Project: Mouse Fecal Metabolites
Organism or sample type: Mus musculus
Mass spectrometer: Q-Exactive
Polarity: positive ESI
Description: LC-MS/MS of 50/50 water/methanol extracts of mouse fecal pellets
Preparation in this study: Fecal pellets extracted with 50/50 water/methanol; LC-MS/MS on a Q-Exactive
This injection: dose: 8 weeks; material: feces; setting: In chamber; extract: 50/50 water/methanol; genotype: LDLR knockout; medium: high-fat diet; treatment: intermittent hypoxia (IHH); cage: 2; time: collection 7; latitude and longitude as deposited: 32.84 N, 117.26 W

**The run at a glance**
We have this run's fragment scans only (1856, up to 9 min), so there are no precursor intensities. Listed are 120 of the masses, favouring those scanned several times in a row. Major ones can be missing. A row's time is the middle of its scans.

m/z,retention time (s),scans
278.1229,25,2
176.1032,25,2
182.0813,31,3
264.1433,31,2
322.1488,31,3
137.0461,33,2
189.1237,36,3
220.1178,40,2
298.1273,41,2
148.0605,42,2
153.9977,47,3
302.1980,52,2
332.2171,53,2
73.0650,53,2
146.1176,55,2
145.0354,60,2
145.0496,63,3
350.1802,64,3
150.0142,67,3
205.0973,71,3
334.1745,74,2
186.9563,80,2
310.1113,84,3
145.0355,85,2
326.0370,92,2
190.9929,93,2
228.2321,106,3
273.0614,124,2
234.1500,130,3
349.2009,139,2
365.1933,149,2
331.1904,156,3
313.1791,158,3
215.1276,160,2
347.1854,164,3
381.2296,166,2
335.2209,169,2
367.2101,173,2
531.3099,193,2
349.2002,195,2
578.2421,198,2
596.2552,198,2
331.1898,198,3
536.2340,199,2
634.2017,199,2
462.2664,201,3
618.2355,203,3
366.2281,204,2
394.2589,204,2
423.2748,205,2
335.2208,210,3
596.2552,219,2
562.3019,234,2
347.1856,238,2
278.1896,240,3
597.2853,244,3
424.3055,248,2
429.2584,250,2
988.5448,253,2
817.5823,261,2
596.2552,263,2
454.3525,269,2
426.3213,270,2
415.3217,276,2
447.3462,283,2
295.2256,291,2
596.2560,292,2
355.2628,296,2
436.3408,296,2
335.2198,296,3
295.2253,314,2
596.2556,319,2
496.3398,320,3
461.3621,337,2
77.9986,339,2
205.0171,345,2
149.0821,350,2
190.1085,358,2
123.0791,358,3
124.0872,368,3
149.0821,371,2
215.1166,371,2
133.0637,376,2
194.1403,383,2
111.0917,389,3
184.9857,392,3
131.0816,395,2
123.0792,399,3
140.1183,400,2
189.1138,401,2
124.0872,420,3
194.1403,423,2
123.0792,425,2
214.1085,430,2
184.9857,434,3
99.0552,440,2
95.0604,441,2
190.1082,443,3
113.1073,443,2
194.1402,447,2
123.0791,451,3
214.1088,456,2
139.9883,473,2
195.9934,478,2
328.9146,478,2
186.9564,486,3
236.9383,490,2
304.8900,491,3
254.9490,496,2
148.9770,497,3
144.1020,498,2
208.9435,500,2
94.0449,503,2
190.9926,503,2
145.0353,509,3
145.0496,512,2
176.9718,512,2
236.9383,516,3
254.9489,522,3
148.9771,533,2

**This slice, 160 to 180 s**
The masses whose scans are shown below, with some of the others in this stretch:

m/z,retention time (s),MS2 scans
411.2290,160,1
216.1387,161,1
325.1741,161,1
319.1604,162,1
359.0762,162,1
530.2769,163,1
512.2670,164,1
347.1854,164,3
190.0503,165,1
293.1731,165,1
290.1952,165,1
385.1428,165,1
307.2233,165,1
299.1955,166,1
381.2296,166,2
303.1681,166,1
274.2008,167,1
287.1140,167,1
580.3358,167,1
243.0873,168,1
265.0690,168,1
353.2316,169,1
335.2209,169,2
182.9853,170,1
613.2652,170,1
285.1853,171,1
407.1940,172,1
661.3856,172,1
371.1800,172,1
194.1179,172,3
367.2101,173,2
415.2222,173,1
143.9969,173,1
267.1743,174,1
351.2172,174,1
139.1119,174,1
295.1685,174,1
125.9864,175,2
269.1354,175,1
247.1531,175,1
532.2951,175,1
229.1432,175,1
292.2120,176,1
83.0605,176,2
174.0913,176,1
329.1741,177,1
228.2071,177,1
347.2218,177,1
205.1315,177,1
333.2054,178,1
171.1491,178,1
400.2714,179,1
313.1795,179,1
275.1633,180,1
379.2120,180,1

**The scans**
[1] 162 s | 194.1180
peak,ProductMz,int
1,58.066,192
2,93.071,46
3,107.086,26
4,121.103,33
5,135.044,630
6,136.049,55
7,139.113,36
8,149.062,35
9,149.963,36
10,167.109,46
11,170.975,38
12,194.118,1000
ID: The ion is C11H16NO2+. A better scan would help confirm this. (p = 0.97).
Candidates for C11H16NO2 [M]+, with the chance of each: (4-carboxyphenyl)methyl-trimethylazanium, C[N+](C)(C)Cc1ccc(C(=O)O)cc1 0.33 | something else 0.67
Peak formulas, by exact mass: m/z 58.066 C3H8N+ | m/z 93.071 C7H9+ | m/z 107.086 C8H11+ (C3H5NO2 lost) | m/z 135.044 C8H7O2+ (C3H9N lost) | m/z 194.118 precursor

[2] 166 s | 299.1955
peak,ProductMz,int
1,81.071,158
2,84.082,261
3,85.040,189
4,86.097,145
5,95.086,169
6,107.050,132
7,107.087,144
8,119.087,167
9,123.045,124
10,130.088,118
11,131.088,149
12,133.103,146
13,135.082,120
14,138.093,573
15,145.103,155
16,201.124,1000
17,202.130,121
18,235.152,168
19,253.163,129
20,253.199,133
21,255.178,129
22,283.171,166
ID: Low-mass fragments fit 95.086 C7H11+, 86.097 C5H12N+, 85.040 C3H5N2O+, 84.082 C5H10N+, 81.071 C6H9+. Possible markers: 84.082 (lysine or pipecolate immonium). Formula: undetermined. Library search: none.

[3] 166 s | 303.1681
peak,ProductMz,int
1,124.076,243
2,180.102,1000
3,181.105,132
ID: Tentative composition C17H23N2O3+. (p = 0.53).
Peak formulas, by exact mass: m/z 124.076 C7H10NO+ | m/z 180.102 C10H14NO2+

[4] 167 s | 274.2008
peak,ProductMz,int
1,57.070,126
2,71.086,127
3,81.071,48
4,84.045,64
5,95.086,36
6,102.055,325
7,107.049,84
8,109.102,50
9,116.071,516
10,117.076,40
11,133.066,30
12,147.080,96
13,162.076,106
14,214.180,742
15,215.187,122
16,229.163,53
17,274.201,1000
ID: Ion C14H28NO4+, likely [M+H]+ of C14H27NO4; structure open. (p = 0.88). Class: Carboxylic acids and derivatives.
Peak formulas, by exact mass: m/z 57.070 C4H9+ | m/z 71.086 C5H11+ | m/z 81.071 C6H9+ | m/z 84.045 C4H6NO+ | m/z 95.086 C7H11+ | m/z 102.055 C4H8NO2+ | m/z 107.049 C7H7O+ | m/z 116.071 C5H10NO2+ | m/z 147.080 C10H11O+ | m/z 162.076 C6H12NO4+ | m/z 214.180 C12H24NO2+ (C2H4O2 lost) | m/z 274.201 precursor

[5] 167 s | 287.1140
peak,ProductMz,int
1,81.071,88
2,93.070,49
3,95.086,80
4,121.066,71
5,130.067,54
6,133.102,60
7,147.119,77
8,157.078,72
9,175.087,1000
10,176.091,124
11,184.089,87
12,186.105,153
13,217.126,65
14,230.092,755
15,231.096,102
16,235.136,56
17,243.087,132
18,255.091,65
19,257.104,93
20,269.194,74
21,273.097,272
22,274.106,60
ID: Tentative composition C14H15N4O3+. (p = 0.88).
Peak formulas, by exact mass: m/z 81.071 C6H9+ | m/z 93.070 C7H9+ | m/z 95.086 C7H11+ | m/z 175.087 C10H11N2O+ | m/z 230.092 C12H12N3O2+ (C2H3NO lost) | m/z 243.087 C12H11N4O2+ (C2H4O lost) | m/z 257.104 C13H13N4O2+ (CH2O lost) | m/z 273.097 C13H13N4O3+ (CH2 lost)

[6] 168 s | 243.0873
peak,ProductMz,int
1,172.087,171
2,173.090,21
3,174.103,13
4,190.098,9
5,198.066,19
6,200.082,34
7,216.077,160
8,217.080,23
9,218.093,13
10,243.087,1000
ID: lumichrome, C12H10N4O2, [M+H]+, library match (level 2). SMILES Cc1cc2nc3[nH]c(=O)[nH]c(=O)c3nc2cc1C.
Peak formulas, by exact mass: m/z 172.087 C10H10N3+ (C2HNO2 lost) | m/z 198.066 C11H8N3O+ (CH3NO lost) | m/z 200.082 C11H10N3O+ (HNCO lost) | m/z 216.077 C11H10N3O2+ (HCN lost) | m/z 243.087 precursor

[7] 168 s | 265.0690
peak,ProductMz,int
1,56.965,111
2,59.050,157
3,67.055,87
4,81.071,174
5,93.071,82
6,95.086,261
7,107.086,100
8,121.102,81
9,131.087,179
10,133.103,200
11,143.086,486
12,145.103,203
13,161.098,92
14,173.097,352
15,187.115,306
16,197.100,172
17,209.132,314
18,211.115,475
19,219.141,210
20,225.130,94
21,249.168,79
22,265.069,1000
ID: Elutes with scan 6, and the two masses fit one molecule, C12H10N4O2, as [M+H]+ there and [M+Na]+ here. The ion is then C12H10N4NaO2+.

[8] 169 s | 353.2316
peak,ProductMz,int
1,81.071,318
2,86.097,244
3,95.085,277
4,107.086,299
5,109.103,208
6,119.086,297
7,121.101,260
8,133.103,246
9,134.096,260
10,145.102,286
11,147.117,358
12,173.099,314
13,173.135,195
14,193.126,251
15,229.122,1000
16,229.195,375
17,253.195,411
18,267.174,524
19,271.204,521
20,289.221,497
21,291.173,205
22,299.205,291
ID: Low-mass fragments fit 147.117 C11H15+, 145.102 C11H13+, 134.096 C9H12N+, 121.101 C9H13+, 119.086 C9H11+, 107.086 C8H11+, 95.085 C7H11+, 86.097 C5H12N+, 81.071 C6H9+. Possible markers: 86.097 (leucine or isoleucine immonium). Formula: undetermined. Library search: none.

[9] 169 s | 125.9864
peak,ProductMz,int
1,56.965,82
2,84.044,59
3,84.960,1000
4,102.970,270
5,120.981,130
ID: Probably not a sample metabolite as such: calcium adduct ion, CaC3H4NO2+. (p = 0.65)

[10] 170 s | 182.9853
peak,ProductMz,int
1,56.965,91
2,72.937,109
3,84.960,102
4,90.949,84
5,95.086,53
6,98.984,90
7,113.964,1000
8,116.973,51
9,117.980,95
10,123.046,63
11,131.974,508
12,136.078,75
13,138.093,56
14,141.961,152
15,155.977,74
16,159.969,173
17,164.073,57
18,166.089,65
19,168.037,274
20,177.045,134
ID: Reads as inorganic or metal-containing ion. (p = 0.80)

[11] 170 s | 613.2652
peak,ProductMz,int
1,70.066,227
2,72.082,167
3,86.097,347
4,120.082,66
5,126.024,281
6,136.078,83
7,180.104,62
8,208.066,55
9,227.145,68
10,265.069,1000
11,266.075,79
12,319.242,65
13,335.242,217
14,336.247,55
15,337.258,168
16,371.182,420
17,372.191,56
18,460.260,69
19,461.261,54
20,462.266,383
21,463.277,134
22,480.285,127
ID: Low-mass fragments fit 86.097 C5H12N+, 72.082 C4H10N+, 70.066 C4H8N+. Possible markers: 86.097 (leucine or isoleucine immonium), 70.066 (proline immonium). Formula: undetermined. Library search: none.

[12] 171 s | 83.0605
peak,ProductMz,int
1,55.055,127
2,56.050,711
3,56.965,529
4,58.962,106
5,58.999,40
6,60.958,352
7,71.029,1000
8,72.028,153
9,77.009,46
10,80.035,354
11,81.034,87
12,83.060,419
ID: The ion is C4H7N2+. A better scan would help confirm this. Some main peaks are unassigned, so the spectrum may be mixed.

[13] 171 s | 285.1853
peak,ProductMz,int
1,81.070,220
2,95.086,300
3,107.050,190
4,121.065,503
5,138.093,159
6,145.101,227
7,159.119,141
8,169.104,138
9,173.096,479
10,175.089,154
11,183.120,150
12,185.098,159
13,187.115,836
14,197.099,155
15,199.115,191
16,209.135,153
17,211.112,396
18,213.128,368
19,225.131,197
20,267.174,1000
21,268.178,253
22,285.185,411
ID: The ion is C19H25O2+. A better scan would help confirm this.

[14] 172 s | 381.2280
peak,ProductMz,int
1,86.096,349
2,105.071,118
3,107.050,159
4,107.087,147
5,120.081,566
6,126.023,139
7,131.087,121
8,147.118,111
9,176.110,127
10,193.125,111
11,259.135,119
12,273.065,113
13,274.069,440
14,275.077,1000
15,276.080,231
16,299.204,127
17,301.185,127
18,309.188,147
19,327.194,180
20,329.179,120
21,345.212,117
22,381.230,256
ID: Low-mass fragments fit 120.081 C8H10N+, 107.050 C7H7O+, 86.096 C5H12N+. Possible markers: 120.081 (phenylalanine immonium), 86.096 (leucine or isoleucine immonium). Formula: undetermined. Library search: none.

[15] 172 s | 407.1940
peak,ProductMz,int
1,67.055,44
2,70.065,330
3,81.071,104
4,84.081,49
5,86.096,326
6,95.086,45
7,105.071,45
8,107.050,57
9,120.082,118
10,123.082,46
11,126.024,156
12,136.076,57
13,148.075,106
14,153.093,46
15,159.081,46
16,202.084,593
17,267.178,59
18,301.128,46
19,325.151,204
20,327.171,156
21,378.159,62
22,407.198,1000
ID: Low-mass fragments fit 136.076 C8H10NO+, 107.050 C7H7O+, 105.071 C8H9+, 95.086 C7H11+, 86.096 C5H12N+, 84.081 C5H10N+, 81.071 C6H9+, 70.065 C4H8N+, 67.055 C5H7+. Possible markers: 86.096 (leucine or isoleucine immonium), 70.065 (proline immonium). Formula: undetermined. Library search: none.

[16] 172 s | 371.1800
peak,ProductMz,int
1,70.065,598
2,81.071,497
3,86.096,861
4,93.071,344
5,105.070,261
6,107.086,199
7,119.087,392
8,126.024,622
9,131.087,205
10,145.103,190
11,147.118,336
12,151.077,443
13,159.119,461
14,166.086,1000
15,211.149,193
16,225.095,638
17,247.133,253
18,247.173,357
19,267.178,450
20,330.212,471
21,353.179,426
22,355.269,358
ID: Low-mass fragments fit 107.086 C8H11+, 105.070 C8H9+, 93.071 C7H9+, 86.096 C5H12N+, 81.071 C6H9+, 70.065 C4H8N+. Possible markers: 86.096 (leucine or isoleucine immonium), 70.065 (proline immonium). Formula: undetermined. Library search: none.

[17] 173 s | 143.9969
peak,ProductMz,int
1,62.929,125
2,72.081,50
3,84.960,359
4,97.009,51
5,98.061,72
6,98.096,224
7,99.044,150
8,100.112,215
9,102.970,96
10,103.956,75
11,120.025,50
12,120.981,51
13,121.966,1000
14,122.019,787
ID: Reads as inorganic or metal-containing ion. A better scan would help confirm this. (p = 0.78)

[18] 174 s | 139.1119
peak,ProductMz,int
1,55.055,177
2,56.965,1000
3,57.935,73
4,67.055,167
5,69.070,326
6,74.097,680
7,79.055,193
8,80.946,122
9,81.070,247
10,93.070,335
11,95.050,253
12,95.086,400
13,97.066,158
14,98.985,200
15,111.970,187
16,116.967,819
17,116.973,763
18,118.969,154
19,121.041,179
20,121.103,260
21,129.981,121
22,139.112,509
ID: Ion C9H15O+, likely [M+H]+ of C9H14O; structure open. Some main peaks are unassigned, so the spectrum may be mixed.

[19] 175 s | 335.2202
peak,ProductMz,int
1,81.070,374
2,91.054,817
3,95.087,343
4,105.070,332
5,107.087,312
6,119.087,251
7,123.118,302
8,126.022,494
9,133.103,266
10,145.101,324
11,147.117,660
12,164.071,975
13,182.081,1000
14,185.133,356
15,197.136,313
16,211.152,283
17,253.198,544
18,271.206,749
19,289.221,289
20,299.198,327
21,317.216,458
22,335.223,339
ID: Neutral losses: 2 H2O to 299.198, CH2O2 + H2O to 271.206. Low-mass fragments fit 147.117 C11H15+, 145.101 C11H13+, 105.070 C8H9+, 95.087 C7H11+, 91.054 C7H7+, 81.070 C6H9+. Possible markers: 91.054 (benzyl or tropylium). Formula: undetermined. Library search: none.

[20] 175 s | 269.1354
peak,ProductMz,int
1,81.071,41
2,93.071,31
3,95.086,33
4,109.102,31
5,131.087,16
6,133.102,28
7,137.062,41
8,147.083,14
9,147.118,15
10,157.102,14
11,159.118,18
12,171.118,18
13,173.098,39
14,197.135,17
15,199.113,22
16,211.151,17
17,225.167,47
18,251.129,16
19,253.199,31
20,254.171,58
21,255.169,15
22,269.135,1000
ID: Low-mass fragments fit 159.118 C12H15+, 95.086 C7H11+, 93.071 C7H9+, 81.071 C6H9+. Formula: undetermined. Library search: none.

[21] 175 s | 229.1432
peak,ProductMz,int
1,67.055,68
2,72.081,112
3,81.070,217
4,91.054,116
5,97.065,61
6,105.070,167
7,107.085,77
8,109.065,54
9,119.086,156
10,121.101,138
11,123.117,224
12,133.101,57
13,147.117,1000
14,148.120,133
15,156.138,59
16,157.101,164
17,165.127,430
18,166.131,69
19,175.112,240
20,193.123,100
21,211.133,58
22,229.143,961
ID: Probably FA 12:2;O2, C12H20O4, as [M+H]+. (p = 0.77).
Peak formulas, by exact mass: m/z 67.055 C5H7+ | m/z 81.070 C6H9+ | m/z 91.054 C7H7+ | m/z 97.065 C6H9O+ | m/z 105.070 C8H9+ | m/z 107.085 C8H11+ | m/z 109.065 C7H9O+ | m/z 119.086 C9H11+ | m/z 121.101 C9H13+ | m/z 123.117 C9H15+ | m/z 133.101 C10H13+ | m/z 147.117 C11H15+ | m/z 157.101 C12H13+ | m/z 165.127 C11H17O+ (CH2O2 + H2O lost) | m/z 175.112 C12H15O+ (3 H2O lost) | m/z 193.123 C12H17O2+ (2 H2O lost) | m/z 211.133 C12H19O3+ (H2O lost) | m/z 229.143 precursor

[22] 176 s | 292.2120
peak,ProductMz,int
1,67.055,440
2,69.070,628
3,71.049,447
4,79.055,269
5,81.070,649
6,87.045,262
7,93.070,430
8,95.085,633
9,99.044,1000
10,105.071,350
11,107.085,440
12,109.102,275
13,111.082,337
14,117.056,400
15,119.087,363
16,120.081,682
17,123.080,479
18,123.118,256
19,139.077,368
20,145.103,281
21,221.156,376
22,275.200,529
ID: Tentative composition C14H30NO5+. Another ion of the same compound would help confirm this. (p = 0.88).
Peak formulas, by exact mass: m/z 67.055 C5H7+ | m/z 69.070 C5H9+ | m/z 71.049 C4H7O+ | m/z 79.055 C6H7+ | m/z 81.070 C6H9+ | m/z 87.045 C4H7O2+ | m/z 93.070 C7H9+ | m/z 95.085 C7H11+ | m/z 99.044 C5H7O2+ | m/z 107.085 C8H11+ | m/z 109.102 C8H13+ | m/z 120.081 C8H10N+ | m/z 123.080 C8H11O+

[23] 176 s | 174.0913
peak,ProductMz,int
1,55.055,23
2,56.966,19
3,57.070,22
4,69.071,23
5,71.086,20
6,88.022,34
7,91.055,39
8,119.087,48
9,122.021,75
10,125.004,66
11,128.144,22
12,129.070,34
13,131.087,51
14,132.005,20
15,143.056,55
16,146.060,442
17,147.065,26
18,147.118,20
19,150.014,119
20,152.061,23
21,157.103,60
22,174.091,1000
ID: Tentative composition C11H12NO+. A better scan would help confirm this.

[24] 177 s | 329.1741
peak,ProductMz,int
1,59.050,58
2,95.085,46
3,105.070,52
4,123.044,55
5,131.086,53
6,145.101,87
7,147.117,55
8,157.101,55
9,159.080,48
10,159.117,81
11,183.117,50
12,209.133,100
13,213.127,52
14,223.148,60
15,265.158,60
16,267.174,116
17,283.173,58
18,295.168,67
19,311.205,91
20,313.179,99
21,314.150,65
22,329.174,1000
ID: Tentative composition C20H25O4+. A better scan would help confirm this. (p = 0.68).
Candidates for C20H24O4 [M+H]+, with the chance of each: Crocetin, CC(C=CC=C(C)C(=O)O)=CC=CC=C(C)C=CC=C(C)C(=O)O 0.19 | something else 0.81
Peak formulas, by exact mass: m/z 59.050 C3H7O+ | m/z 95.085 C7H11+ | m/z 105.070 C8H9+ | m/z 123.044 C7H7O2+ | m/z 131.086 C10H11+ | m/z 145.101 C11H13+ | m/z 147.117 C11H15+ | m/z 157.101 C12H13+ | m/z 159.080 C11H11O+ | m/z 159.117 C12H15+ | m/z 183.117 C14H15+ | m/z 209.133 C16H17+ | m/z 213.127 C15H17O+ | m/z 223.148 C17H19+ | m/z 265.158 C19H21O+ (CH2O2 + H2O lost) | m/z 267.174 C19H23O+ (CH2O3 lost) | m/z 314.150 C19H22O4+• | m/z 329.174 precursor

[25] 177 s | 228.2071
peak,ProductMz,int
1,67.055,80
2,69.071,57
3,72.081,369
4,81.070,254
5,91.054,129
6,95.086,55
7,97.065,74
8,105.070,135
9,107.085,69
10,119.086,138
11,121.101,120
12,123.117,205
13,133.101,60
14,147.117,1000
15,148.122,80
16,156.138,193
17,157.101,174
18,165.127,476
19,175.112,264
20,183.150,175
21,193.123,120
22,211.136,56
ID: Tentative composition C12H26N3O+. This spectrum alone may not be enough to confirm it.

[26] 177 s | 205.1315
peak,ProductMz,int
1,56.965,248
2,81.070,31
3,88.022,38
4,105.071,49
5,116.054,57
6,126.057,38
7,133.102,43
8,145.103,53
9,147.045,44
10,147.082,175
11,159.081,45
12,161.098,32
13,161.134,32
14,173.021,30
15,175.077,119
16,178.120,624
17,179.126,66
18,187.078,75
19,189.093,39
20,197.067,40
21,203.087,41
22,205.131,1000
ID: Tentative composition C10H18N2NaO+. A better scan would help confirm this.

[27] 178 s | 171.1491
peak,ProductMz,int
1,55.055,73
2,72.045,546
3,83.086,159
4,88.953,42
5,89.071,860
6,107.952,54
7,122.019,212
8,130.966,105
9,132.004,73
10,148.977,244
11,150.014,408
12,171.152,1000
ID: Low-mass fragments fit 89.071 C3H9N2O+, 83.086 C6H11+, 72.045 C3H6NO+, 55.055 C4H7+. Formula: undetermined. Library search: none.

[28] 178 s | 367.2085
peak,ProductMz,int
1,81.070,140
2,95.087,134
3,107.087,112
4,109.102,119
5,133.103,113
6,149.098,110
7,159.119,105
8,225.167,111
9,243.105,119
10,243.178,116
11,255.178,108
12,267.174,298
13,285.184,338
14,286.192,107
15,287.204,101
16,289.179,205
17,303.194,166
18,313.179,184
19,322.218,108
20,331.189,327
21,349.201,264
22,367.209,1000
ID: Ion C20H31O6+, likely [M+H]+ of C20H30O6; structure open.

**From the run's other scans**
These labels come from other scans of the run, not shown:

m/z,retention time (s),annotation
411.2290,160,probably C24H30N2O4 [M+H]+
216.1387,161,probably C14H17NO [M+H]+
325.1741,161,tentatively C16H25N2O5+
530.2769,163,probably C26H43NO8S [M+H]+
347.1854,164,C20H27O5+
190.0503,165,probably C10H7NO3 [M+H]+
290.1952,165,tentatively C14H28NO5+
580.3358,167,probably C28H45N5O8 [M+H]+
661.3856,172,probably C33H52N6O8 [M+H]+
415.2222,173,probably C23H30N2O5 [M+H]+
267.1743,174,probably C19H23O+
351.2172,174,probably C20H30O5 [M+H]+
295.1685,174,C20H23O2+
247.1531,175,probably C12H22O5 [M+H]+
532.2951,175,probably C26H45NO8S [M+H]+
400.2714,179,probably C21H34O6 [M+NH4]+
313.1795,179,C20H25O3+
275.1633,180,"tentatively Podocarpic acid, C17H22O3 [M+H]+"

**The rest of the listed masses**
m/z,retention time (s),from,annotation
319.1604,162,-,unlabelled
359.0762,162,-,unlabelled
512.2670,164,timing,probably [M+H-H2O]+ of the molecule that gives 530.2769 (C26H43NO8S)
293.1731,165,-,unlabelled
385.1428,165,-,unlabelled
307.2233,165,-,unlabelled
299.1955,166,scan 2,unlabelled
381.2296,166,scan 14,unlabelled
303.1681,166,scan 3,tentatively C17H23N2O3+
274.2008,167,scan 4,probably C14H27NO4 [M+H]+
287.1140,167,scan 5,tentatively C14H15N4O3+
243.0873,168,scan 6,"putatively lumichrome, C12H10N4O2 [M+H]+"
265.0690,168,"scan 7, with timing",probably [M+Na]+ of the molecule that gives 243.0873 (putatively lumichrome)
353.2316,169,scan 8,unlabelled
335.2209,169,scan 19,unlabelled
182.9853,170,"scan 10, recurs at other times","probably an inorganic or metal-containing ion (perhaps background, or a peak's tail)"
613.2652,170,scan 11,unlabelled
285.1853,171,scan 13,probably C19H25O2+
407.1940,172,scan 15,unlabelled
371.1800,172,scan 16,unlabelled
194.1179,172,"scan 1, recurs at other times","probably C11H16NO2+ (perhaps background, or a peak's tail)"
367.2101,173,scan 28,probably C20H30O6 [M+H]+
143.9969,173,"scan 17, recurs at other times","probably an inorganic or metal-containing ion (perhaps background, or a peak's tail)"
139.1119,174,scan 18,probably C9H14O [M+H]+ (the spectrum may be mixed)
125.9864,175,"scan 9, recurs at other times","probably a calcium adduct ion (perhaps background, or a peak's tail)"
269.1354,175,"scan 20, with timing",probably [M+Na]+ of the molecule that gives 247.1531 (C12H22O5)
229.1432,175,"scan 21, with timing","likely FA 12:2;O2, C12H20O4 [M+H]+, though it may just be [M+H-H2O]+ of the molecule that gives 247.1531 (C12H22O5)"
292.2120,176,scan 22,tentatively C14H30NO5+
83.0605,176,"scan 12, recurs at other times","probably C4H7N2+ (the spectrum may be mixed) (perhaps background, or a peak's tail)"
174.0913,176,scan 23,tentatively C11H12NO+
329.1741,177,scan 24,tentatively C20H25O4+
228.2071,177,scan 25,tentatively C12H26N3O+
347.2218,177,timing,probably [M+H-2H2O]+ of the molecule that gives 400.2714 (C21H34O6)
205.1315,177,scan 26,tentatively C10H18N2NaO+
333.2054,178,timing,probably [M+H-H2O]+ of the molecule that gives 351.2172 (C20H30O5)
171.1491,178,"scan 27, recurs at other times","unlabelled (perhaps background, or a peak's tail)"
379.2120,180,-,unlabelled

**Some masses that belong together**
- At 163 s, 2 masses probably come from one molecule, C26H43NO8S: 530.2769 [M+H]+ and 512.2670 [M+H-H2O]+.
- At 168 s, 2 masses probably come from one molecule, putatively lumichrome (C12H10N4O2): 243.0873 [M+H]+ and 265.0690 [M+Na]+.
- At 174 s, 2 masses probably come from one molecule, C20H30O5: 351.2172 [M+H]+ and 333.2054 [M+H-H2O]+.
- At 175 s, 2 masses probably come from one molecule, C12H22O5: 247.1531 [M+H]+ and 269.1354 [M+Na]+.
- At 179 s, 2 masses probably come from one molecule, C21H34O6: 400.2714 [M+NH4]+ and 347.2218 [M+H-2H2O]+.